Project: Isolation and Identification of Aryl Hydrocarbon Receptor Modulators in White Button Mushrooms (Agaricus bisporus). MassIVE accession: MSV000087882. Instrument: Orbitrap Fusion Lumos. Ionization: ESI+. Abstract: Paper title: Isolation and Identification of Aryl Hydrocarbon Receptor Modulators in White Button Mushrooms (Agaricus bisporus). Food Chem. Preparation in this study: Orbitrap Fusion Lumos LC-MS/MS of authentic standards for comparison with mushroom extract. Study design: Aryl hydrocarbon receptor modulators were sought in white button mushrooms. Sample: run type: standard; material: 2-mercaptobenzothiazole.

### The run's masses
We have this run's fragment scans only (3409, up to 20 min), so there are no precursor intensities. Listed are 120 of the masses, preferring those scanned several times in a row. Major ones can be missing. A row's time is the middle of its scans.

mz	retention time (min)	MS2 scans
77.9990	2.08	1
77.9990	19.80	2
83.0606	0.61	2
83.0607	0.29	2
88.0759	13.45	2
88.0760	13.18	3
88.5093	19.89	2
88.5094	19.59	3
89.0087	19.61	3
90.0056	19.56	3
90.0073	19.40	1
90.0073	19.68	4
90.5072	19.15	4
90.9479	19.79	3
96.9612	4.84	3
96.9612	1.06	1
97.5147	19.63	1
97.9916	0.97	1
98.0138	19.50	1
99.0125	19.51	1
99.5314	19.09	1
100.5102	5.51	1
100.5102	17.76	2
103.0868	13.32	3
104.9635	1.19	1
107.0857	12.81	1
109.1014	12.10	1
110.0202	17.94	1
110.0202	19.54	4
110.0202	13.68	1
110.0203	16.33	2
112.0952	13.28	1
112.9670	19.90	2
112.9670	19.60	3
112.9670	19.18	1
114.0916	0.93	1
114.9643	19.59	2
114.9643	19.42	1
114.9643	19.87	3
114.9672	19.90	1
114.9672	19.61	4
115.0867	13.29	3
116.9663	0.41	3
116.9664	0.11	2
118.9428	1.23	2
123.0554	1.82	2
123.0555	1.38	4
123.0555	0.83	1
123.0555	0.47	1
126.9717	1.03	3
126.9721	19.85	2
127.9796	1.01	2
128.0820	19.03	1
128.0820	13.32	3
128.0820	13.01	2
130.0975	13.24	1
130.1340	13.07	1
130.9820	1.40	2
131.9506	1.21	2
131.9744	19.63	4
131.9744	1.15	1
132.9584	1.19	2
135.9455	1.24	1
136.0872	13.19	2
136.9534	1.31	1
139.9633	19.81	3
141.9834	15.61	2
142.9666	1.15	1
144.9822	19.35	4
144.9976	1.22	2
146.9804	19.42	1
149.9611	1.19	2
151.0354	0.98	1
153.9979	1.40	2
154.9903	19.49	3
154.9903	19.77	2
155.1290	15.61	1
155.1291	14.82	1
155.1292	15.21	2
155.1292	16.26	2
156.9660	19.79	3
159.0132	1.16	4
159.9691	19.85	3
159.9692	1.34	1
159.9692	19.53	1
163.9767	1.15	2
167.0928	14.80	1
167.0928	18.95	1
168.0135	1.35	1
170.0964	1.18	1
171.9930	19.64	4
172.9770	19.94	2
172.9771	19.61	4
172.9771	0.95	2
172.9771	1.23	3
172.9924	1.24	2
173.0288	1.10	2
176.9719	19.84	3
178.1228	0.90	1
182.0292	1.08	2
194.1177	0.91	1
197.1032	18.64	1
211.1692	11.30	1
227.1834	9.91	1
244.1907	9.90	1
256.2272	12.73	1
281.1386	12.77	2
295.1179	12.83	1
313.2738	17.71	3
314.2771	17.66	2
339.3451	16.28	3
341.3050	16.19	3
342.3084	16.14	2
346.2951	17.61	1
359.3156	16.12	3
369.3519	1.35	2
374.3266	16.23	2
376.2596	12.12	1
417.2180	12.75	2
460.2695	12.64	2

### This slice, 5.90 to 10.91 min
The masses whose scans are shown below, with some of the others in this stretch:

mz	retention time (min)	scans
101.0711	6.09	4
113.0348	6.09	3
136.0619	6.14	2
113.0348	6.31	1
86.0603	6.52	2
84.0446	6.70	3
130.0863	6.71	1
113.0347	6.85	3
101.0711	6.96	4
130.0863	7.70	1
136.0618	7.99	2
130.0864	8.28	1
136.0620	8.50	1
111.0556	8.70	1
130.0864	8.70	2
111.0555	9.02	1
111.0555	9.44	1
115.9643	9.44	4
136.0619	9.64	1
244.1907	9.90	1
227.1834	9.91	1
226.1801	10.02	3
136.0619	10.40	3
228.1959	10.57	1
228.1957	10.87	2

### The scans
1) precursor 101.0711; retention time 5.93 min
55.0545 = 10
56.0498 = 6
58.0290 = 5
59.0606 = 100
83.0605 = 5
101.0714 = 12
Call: C4H9N2O+; most likely C4H8N2O as [M+H]+. No structure assigned. (p = 0.89).
Fragment ions:
  101.0714 = C4H9N2O+ (precursor)
  83.0605 = C4H7N2+ (loss of H2O)
  59.0606 = C2H7N2+ (loss of C2H2O)
  58.0290 = C2H4NO+ (loss of C2H5N)
  56.0498 = C3H6N+ (loss of CH3NO)

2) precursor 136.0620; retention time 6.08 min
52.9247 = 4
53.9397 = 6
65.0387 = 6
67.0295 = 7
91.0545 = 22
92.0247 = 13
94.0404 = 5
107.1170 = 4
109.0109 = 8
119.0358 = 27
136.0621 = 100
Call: The ion is C5H6N5+. (p = 1.00). Class: Imidazopyrimidines.
Fragment ions:
  136.0621 = C5H6N5+ (precursor)
  119.0358 = C5H3N4+ (loss of NH3)
  94.0404 = C4H4N3+ (loss of CH2N2)
  92.0247 = C4H2N3+ (loss of CH4N2)
  67.0295 = C3H3N2+ (loss of C2H3N3)

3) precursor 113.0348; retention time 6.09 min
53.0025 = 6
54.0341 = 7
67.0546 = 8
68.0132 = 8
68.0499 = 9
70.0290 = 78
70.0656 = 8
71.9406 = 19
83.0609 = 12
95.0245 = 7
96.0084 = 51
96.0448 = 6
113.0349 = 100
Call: Level 3: C4H4N2O2 | [M+H]+ | Uracil or isomer | O=c1cc[nH]c(=O)[nH]1.
Fragment ions:
  113.0349 = C4H5N2O2+ (precursor)
  96.0084 = C4H2NO2+ (loss of NH3)
  95.0245 = C4H3N2O+ (loss of H2O)
  70.0290 = C3H4NO+ (loss of HNCO)
  68.0132 = C3H2NO+ (loss of CH3NO)
  53.0025 = C3HO+ (loss of CH4N2O)

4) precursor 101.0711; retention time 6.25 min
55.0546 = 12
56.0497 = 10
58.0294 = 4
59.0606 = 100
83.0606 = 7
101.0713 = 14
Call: C4H9N2O+; most likely C4H8N2O as [M+H]+. No structure assigned. (p = 0.89).
Fragment ions:
  101.0713 = C4H9N2O+ (precursor)
  83.0606 = C4H7N2+ (loss of H2O)
  59.0606 = C2H7N2+ (loss of C2H2O)
  58.0294 = C2H4NO+ (loss of C2H5N)
  56.0497 = C3H6N+ (loss of CH3NO)

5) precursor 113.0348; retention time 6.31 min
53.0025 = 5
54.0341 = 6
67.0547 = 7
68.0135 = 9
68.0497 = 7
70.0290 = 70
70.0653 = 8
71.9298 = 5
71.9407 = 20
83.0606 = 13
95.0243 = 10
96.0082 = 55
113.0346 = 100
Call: [M+H]+ of C4H4N2O2. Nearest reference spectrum Uracil, O=c1cc[nH]c(=O)[nH]1; the fit is partial, so an isomer is as likely.
Fragment ions:
  113.0346 = C4H5N2O2+ (precursor)
  96.0082 = C4H2NO2+ (loss of NH3)
  95.0243 = C4H3N2O+ (loss of H2O)
  70.0290 = C3H4NO+ (loss of HNCO)
  68.0135 = C3H2NO+ (loss of CH3NO)
  53.0025 = C3HO+ (loss of CH4N2O)

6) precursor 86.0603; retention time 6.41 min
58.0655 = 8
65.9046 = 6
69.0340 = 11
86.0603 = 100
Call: The ion is C4H8NO+. (p = 0.97).
Fragment ions:
  86.0603 = C4H8NO+ (precursor)
  69.0340 = C4H5O+ (loss of NH3)
  58.0655 = C3H8N+ (loss of CO)
Chance of each structure for C4H7NO [M+H]+:
  3-aminobut-3-en-2-one, C=C(N)C(C)=O (28%)
  Methacrylamide, C=C(C)C(N)=O (11%)
  crotonoamide, CC=CC(N)=O (9%)
  cyclopropanecarboxamide, NC(=O)C1CC1 (3%)
  not listed (49%)

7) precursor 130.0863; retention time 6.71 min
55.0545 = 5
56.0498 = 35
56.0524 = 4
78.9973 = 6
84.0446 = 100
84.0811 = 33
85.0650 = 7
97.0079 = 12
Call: The ion is C6H12NO2+. (p = 1.00).
Fragment ions:
  85.0650 = C5H9O+ (loss of CH3NO)
  84.0811 = C5H10N+ (loss of CH2O2)
  84.0446 = C4H6NO+ (loss of C2H6O)
  56.0498 = C3H6N+ (loss of C3H6O2)
  55.0545 = C4H7+ (loss of C2H5NO2)

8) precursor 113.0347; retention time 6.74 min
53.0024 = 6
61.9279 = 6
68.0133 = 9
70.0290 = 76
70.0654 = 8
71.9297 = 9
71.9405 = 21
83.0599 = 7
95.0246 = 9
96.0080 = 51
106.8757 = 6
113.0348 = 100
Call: Formula C4H4N2O2, ion [M+H]+. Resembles Uracil (O=c1cc[nH]c(=O)[nH]1) but not peak for peak; possibly an isomer. Compound class: Diazines.
Fragment ions:
  113.0348 = C4H5N2O2+ (precursor)
  96.0080 = C4H2NO2+ (loss of NH3)
  95.0246 = C4H3N2O+ (loss of H2O)
  70.0290 = C3H4NO+ (loss of HNCO)
  68.0133 = C3H2NO+ (loss of CH3NO)
  53.0024 = C3HO+ (loss of CH4N2O)

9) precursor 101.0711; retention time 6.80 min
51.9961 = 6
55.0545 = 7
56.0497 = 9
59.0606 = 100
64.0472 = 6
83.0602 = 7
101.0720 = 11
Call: C4H9N2O+; most likely C4H8N2O as [M+H]+. No structure assigned. (p = 0.89).
Fragment ions:
  101.0720 = C4H9N2O+ (precursor)
  83.0602 = C4H7N2+ (loss of H2O)
  59.0606 = C2H7N2+ (loss of C2H2O)
  56.0497 = C3H6N+ (loss of CH3NO)

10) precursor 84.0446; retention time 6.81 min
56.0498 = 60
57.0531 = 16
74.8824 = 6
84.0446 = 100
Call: C4H6NO+; most likely C4H5NO as [M+H]+. No structure assigned. (p = 0.90).
Fragment ions:
  84.0446 = C4H6NO+ (precursor)
  56.0498 = C3H6N+ (loss of CO)
Chance of each structure for C4H5NO [M+H]+:
  allyl isocyanate, C=CCN=C=O (10%)
  not listed (90%)

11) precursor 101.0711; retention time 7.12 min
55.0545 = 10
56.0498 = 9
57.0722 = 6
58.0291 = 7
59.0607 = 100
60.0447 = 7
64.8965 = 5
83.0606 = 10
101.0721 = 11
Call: The ion is C4H9N2O+. (p = 0.95).
Fragment ions:
  101.0721 = C4H9N2O+ (precursor)
  83.0606 = C4H7N2+ (loss of H2O)
  60.0447 = C2H6NO+ (loss of C2H3N)
  59.0607 = C2H7N2+ (loss of C2H2O)
  58.0291 = C2H4NO+ (loss of C2H5N)
  56.0498 = C3H6N+ (loss of CH3NO)

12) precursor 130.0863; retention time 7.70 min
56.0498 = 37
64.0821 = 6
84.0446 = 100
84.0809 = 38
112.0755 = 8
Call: C6H12NO2+; most likely C6H11NO2 as [M+H]+. No structure assigned. (p = 0.87).
Fragment ions:
  112.0755 = C6H10NO+ (loss of H2O)
  84.0809 = C5H10N+ (loss of CH2O2)
  84.0446 = C4H6NO+ (loss of C2H6O)
  56.0498 = C3H6N+ (loss of C3H6O2)

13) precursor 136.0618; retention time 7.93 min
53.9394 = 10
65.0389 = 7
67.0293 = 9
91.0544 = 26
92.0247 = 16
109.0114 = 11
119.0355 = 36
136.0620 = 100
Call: The ion is C5H6N5+. (p = 1.00). Class: Imidazopyrimidines.
Fragment ions:
  136.0620 = C5H6N5+ (precursor)
  119.0355 = C5H3N4+ (loss of NH3)
  92.0247 = C4H2N3+ (loss of CH4N2)
  67.0293 = C3H3N2+ (loss of C2H3N3)

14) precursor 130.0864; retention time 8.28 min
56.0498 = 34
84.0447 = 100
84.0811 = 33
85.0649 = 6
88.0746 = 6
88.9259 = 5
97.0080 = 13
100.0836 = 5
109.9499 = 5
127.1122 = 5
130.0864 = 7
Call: The ion is C6H12NO2+. (p = 1.00).
Fragment ions:
  130.0864 = C6H12NO2+ (precursor)
  85.0649 = C5H9O+ (loss of CH3NO)
  84.0811 = C5H10N+ (loss of CH2O2)
  84.0447 = C4H6NO+ (loss of C2H6O)
  56.0498 = C3H6N+ (loss of C3H6O2)

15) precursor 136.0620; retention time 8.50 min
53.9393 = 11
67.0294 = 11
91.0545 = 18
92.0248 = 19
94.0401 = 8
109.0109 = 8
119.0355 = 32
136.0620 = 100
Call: The ion is C5H6N5+. (p = 1.00). Class: Imidazopyrimidines.
Fragment ions:
  136.0620 = C5H6N5+ (precursor)
  119.0355 = C5H3N4+ (loss of NH3)
  94.0401 = C4H4N3+ (loss of CH2N2)
  92.0248 = C4H2N3+ (loss of CH4N2)
  67.0294 = C3H3N2+ (loss of C2H3N3)

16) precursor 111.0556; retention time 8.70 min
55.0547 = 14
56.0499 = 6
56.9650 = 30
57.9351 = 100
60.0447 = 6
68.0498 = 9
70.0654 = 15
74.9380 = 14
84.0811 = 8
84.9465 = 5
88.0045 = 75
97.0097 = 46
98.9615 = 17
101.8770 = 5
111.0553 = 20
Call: Tentative composition C5H7N2O+. This spectrum alone may not be enough to confirm it. Some main peaks are unassigned, so the spectrum may be mixed.

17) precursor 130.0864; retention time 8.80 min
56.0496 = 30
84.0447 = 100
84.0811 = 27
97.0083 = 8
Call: C6H12NO2+; most likely C6H11NO2 as [M+H]+. No structure assigned. (p = 0.91).
Fragment ions:
  84.0811 = C5H10N+ (loss of CH2O2)
  84.0447 = C4H6NO+ (loss of C2H6O)
  56.0496 = C3H6N+ (loss of C3H6O2)

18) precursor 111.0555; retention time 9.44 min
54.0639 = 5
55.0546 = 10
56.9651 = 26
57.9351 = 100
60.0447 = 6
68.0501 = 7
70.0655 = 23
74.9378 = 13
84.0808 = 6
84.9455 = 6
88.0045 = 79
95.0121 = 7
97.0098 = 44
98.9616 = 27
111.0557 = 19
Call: Tentative composition C5H7N2O+. This spectrum alone may not be enough to confirm it. Some main peaks are unassigned, so the spectrum may be mixed.

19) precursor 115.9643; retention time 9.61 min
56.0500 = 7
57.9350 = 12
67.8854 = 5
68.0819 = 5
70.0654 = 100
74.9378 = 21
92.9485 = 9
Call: No annotation.

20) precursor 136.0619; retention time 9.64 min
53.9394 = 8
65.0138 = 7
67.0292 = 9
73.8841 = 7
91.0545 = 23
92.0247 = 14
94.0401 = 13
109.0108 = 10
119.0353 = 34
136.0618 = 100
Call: The ion is C5H6N5+. (p = 1.00). Class: Imidazopyrimidines.
Fragment ions:
  136.0618 = C5H6N5+ (precursor)
  119.0353 = C5H3N4+ (loss of NH3)
  94.0401 = C4H4N3+ (loss of CH2N2)
  92.0247 = C4H2N3+ (loss of CH4N2)
  67.0292 = C3H3N2+ (loss of C2H3N3)
  65.0138 = C3HN2+ (loss of C2H5N3)

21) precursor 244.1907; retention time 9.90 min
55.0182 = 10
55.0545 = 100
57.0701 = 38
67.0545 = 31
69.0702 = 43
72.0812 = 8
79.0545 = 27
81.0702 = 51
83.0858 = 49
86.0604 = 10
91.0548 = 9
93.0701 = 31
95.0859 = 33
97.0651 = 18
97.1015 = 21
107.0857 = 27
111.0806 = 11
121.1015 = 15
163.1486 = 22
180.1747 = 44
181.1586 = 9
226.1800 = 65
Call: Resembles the [M+H]+ spectrum of Brassylic acid (O=C(O)CCCCCCCCCCCC(=O)O, m/z 245.1747); the precursor differs by +HN -O. Ion C13H26NO3+, neutral C13H25NO3. Probably O replaced by NH (such as acid to amide); the site is not known. The formula is firmer than the structure.
Fragment ions:
  226.1800 = C13H24NO2+ (loss of H2O)
  181.1586 = C12H21O+ (loss of CH5NO2)
  180.1747 = C12H22N+ (loss of CH2O2 + H2O)
  163.1486 = C12H19+
  121.1015 = C9H13+
  111.0806 = C7H11O+
  107.0857 = C8H11+
  97.1015 = C7H13+
  97.0651 = C6H9O+
  95.0859 = C7H11+
  93.0701 = C7H9+
  91.0548 = C7H7+
  83.0858 = C6H11+
  81.0702 = C6H9+
  79.0545 = C6H7+
  72.0812 = C4H10N+
  69.0702 = C5H9+
  67.0545 = C5H7+
  57.0701 = C4H9+
  55.0545 = C4H7+
  55.0182 = C3H3O+

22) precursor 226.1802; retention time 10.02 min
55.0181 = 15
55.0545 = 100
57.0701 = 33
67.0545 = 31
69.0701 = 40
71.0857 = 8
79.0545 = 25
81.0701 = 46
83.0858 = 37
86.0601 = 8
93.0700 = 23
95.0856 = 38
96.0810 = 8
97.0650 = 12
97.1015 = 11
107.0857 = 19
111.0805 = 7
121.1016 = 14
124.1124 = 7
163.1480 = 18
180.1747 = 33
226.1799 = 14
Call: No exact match. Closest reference: FA 13:1;O2 ([M+H-H2O]+ 227.1642), shifted by -0.9840 (+HN -O). Ion formula C13H24NO2+. Most simply O replaced by NH (such as acid to amide), position undetermined. Treat the relationship as a lead only.
Fragment ions:
  226.1799 = C13H24NO2+ (precursor)
  180.1747 = C12H22N+ (loss of CH2O2)
  163.1480 = C12H19+ (loss of CH5NO2)
  124.1124 = C8H14N+
  121.1016 = C9H13+
  111.0805 = C7H11O+
  107.0857 = C8H11+
  97.1015 = C7H13+
  97.0650 = C6H9O+
  96.0810 = C6H10N+
  95.0856 = C7H11+
  93.0700 = C7H9+
  83.0858 = C6H11+
  81.0701 = C6H9+
  79.0545 = C6H7+
  71.0857 = C5H11+
  69.0701 = C5H9+
  67.0545 = C5H7+
  57.0701 = C4H9+
  55.0545 = C4H7+
  55.0181 = C3H3O+

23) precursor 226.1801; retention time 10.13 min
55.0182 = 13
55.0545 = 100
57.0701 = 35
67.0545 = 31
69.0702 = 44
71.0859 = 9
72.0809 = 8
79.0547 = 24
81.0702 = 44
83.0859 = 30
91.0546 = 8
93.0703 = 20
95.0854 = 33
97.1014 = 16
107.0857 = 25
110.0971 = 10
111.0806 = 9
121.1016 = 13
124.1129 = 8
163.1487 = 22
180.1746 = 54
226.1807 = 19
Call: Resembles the [M+H-H2O]+ spectrum of FA 13:1;O2 (m/z 227.1642); the precursor differs by +HN -O. That gives C13H24NO2+. Reads as O replaced by NH (such as acid to amide). The formula is firmer than the structure.
Fragment ions:
  226.1807 = C13H24NO2+ (precursor)
  180.1746 = C12H22N+ (loss of CH2O2)
  163.1487 = C12H19+ (loss of CH5NO2)
  124.1129 = C8H14N+
  121.1016 = C9H13+
  111.0806 = C7H11O+
  110.0971 = C7H12N+
  107.0857 = C8H11+
  97.1014 = C7H13+
  95.0854 = C7H11+
  93.0703 = C7H9+
  83.0859 = C6H11+
  81.0702 = C6H9+
  79.0547 = C6H7+
  72.0809 = C4H10N+
  71.0859 = C5H11+
  69.0702 = C5H9+
  67.0545 = C5H7+
  57.0701 = C4H9+
  55.0545 = C4H7+
  55.0182 = C3H3O+

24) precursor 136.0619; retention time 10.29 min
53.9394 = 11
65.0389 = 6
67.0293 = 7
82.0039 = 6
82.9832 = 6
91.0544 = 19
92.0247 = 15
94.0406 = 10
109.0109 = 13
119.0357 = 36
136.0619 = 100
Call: The ion is C5H6N5+. (p = 1.00).
Fragment ions:
  136.0619 = C5H6N5+ (precursor)
  119.0357 = C5H3N4+ (loss of NH3)
  94.0406 = C4H4N3+ (loss of CH2N2)
  92.0247 = C4H2N3+ (loss of CH4N2)
  67.0293 = C3H3N2+ (loss of C2H3N3)

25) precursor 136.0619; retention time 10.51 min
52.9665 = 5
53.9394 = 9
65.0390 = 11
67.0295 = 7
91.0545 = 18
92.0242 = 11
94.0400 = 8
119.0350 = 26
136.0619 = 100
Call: The ion is C5H6N5+. (p = 1.00). Class: Imidazopyrimidines.
Fragment ions:
  136.0619 = C5H6N5+ (precursor)
  119.0350 = C5H3N4+ (loss of NH3)
  94.0400 = C4H4N3+ (loss of CH2N2)
  92.0242 = C4H2N3+ (loss of CH4N2)
  67.0295 = C3H3N2+ (loss of C2H3N3)

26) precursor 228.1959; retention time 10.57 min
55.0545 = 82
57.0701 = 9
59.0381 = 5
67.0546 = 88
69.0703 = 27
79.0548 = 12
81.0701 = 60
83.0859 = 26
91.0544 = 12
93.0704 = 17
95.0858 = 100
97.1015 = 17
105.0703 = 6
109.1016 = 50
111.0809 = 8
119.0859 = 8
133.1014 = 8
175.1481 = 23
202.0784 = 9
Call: The ion is C13H26NO2+. (p = 1.00).
Fragment ions:
  175.1481 = C13H19+ (loss of 2 H2O + NH3)
  133.1014 = C10H13+
  119.0859 = C9H11+
  111.0809 = C7H11O+
  109.1016 = C8H13+
  105.0703 = C8H9+
  97.1015 = C7H13+
  95.0858 = C7H11+
  93.0704 = C7H9+
  91.0544 = C7H7+
  83.0859 = C6H11+
  81.0701 = C6H9+
  79.0548 = C6H7+
  69.0703 = C5H9+
  67.0546 = C5H7+
  57.0701 = C4H9+
  55.0545 = C4H7+

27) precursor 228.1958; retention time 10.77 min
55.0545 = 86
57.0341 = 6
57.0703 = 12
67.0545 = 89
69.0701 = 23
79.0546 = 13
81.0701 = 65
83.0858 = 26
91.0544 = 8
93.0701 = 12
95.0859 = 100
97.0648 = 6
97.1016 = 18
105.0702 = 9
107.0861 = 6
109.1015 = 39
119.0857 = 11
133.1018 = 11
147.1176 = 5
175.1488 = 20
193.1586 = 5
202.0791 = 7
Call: The ion is C13H26NO2+. (p = 1.00).
Fragment ions:
  193.1586 = C13H21O+ (loss of H2O + NH3)
  175.1488 = C13H19+ (loss of 2 H2O + NH3)
  147.1176 = C11H15+
  133.1018 = C10H13+
  119.0857 = C9H11+
  109.1015 = C8H13+
  107.0861 = C8H11+
  105.0702 = C8H9+
  97.1016 = C7H13+
  97.0648 = C6H9O+
  95.0859 = C7H11+
  93.0701 = C7H9+
  91.0544 = C7H7+
  83.0858 = C6H11+
  81.0701 = C6H9+
  79.0546 = C6H7+
  69.0701 = C5H9+
  67.0545 = C5H7+
  57.0703 = C4H9+
  57.0341 = C3H5O+
  55.0545 = C4H7+

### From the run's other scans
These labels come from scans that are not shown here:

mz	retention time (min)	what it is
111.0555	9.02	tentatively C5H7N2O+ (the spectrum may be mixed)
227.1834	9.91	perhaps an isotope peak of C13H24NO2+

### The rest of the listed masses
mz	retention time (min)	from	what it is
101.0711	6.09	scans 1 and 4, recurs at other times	probably C4H8N2O [M+H]+ (perhaps background, or a peak's tail)
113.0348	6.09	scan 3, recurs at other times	tentatively Uracil or an isomer, C4H4N2O2 [M+H]+ (perhaps background, or a peak's tail)
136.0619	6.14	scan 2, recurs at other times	C5H6N5+ (perhaps background, or a peak's tail)
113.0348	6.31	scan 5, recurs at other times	tentatively Uracil or an isomer, C4H4N2O2 [M+H]+ (perhaps background, or a peak's tail)
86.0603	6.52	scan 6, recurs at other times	C4H8NO+ (perhaps background, or a peak's tail)
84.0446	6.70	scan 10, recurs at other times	probably C4H5NO [M+H]+ (perhaps background, or a peak's tail)
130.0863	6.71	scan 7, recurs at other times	C6H12NO2+ (perhaps background, or a peak's tail)
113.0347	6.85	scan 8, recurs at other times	tentatively Uracil or an isomer, C4H4N2O2 [M+H]+ (perhaps background, or a peak's tail)
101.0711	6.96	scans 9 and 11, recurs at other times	probably C4H8N2O [M+H]+ (perhaps background, or a peak's tail)
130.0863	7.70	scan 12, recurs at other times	probably C6H11NO2 [M+H]+ (perhaps background, or a peak's tail)
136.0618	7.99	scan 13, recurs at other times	C5H6N5+ (perhaps background, or a peak's tail)
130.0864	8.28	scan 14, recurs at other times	C6H12NO2+ (perhaps background, or a peak's tail)
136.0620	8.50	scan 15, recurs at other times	C5H6N5+ (perhaps background, or a peak's tail)
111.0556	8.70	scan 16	tentatively C5H7N2O+ (the spectrum may be mixed)
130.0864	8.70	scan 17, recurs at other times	probably C6H11NO2 [M+H]+ (perhaps background, or a peak's tail)
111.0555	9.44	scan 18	tentatively C5H7N2O+ (the spectrum may be mixed)
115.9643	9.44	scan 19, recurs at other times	unassigned (perhaps background, or a peak's tail)
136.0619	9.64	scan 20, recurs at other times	C5H6N5+ (perhaps background, or a peak's tail)
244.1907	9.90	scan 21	probably C13H25NO3 [M+H]+
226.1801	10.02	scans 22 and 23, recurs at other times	C13H24NO2+ (perhaps background, or a peak's tail)
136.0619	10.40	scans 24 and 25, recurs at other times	C5H6N5+ (perhaps background, or a peak's tail)
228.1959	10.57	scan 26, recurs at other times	C13H26NO2+ (perhaps background, or a peak's tail)
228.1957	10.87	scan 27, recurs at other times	C13H26NO2+ (perhaps background, or a peak's tail)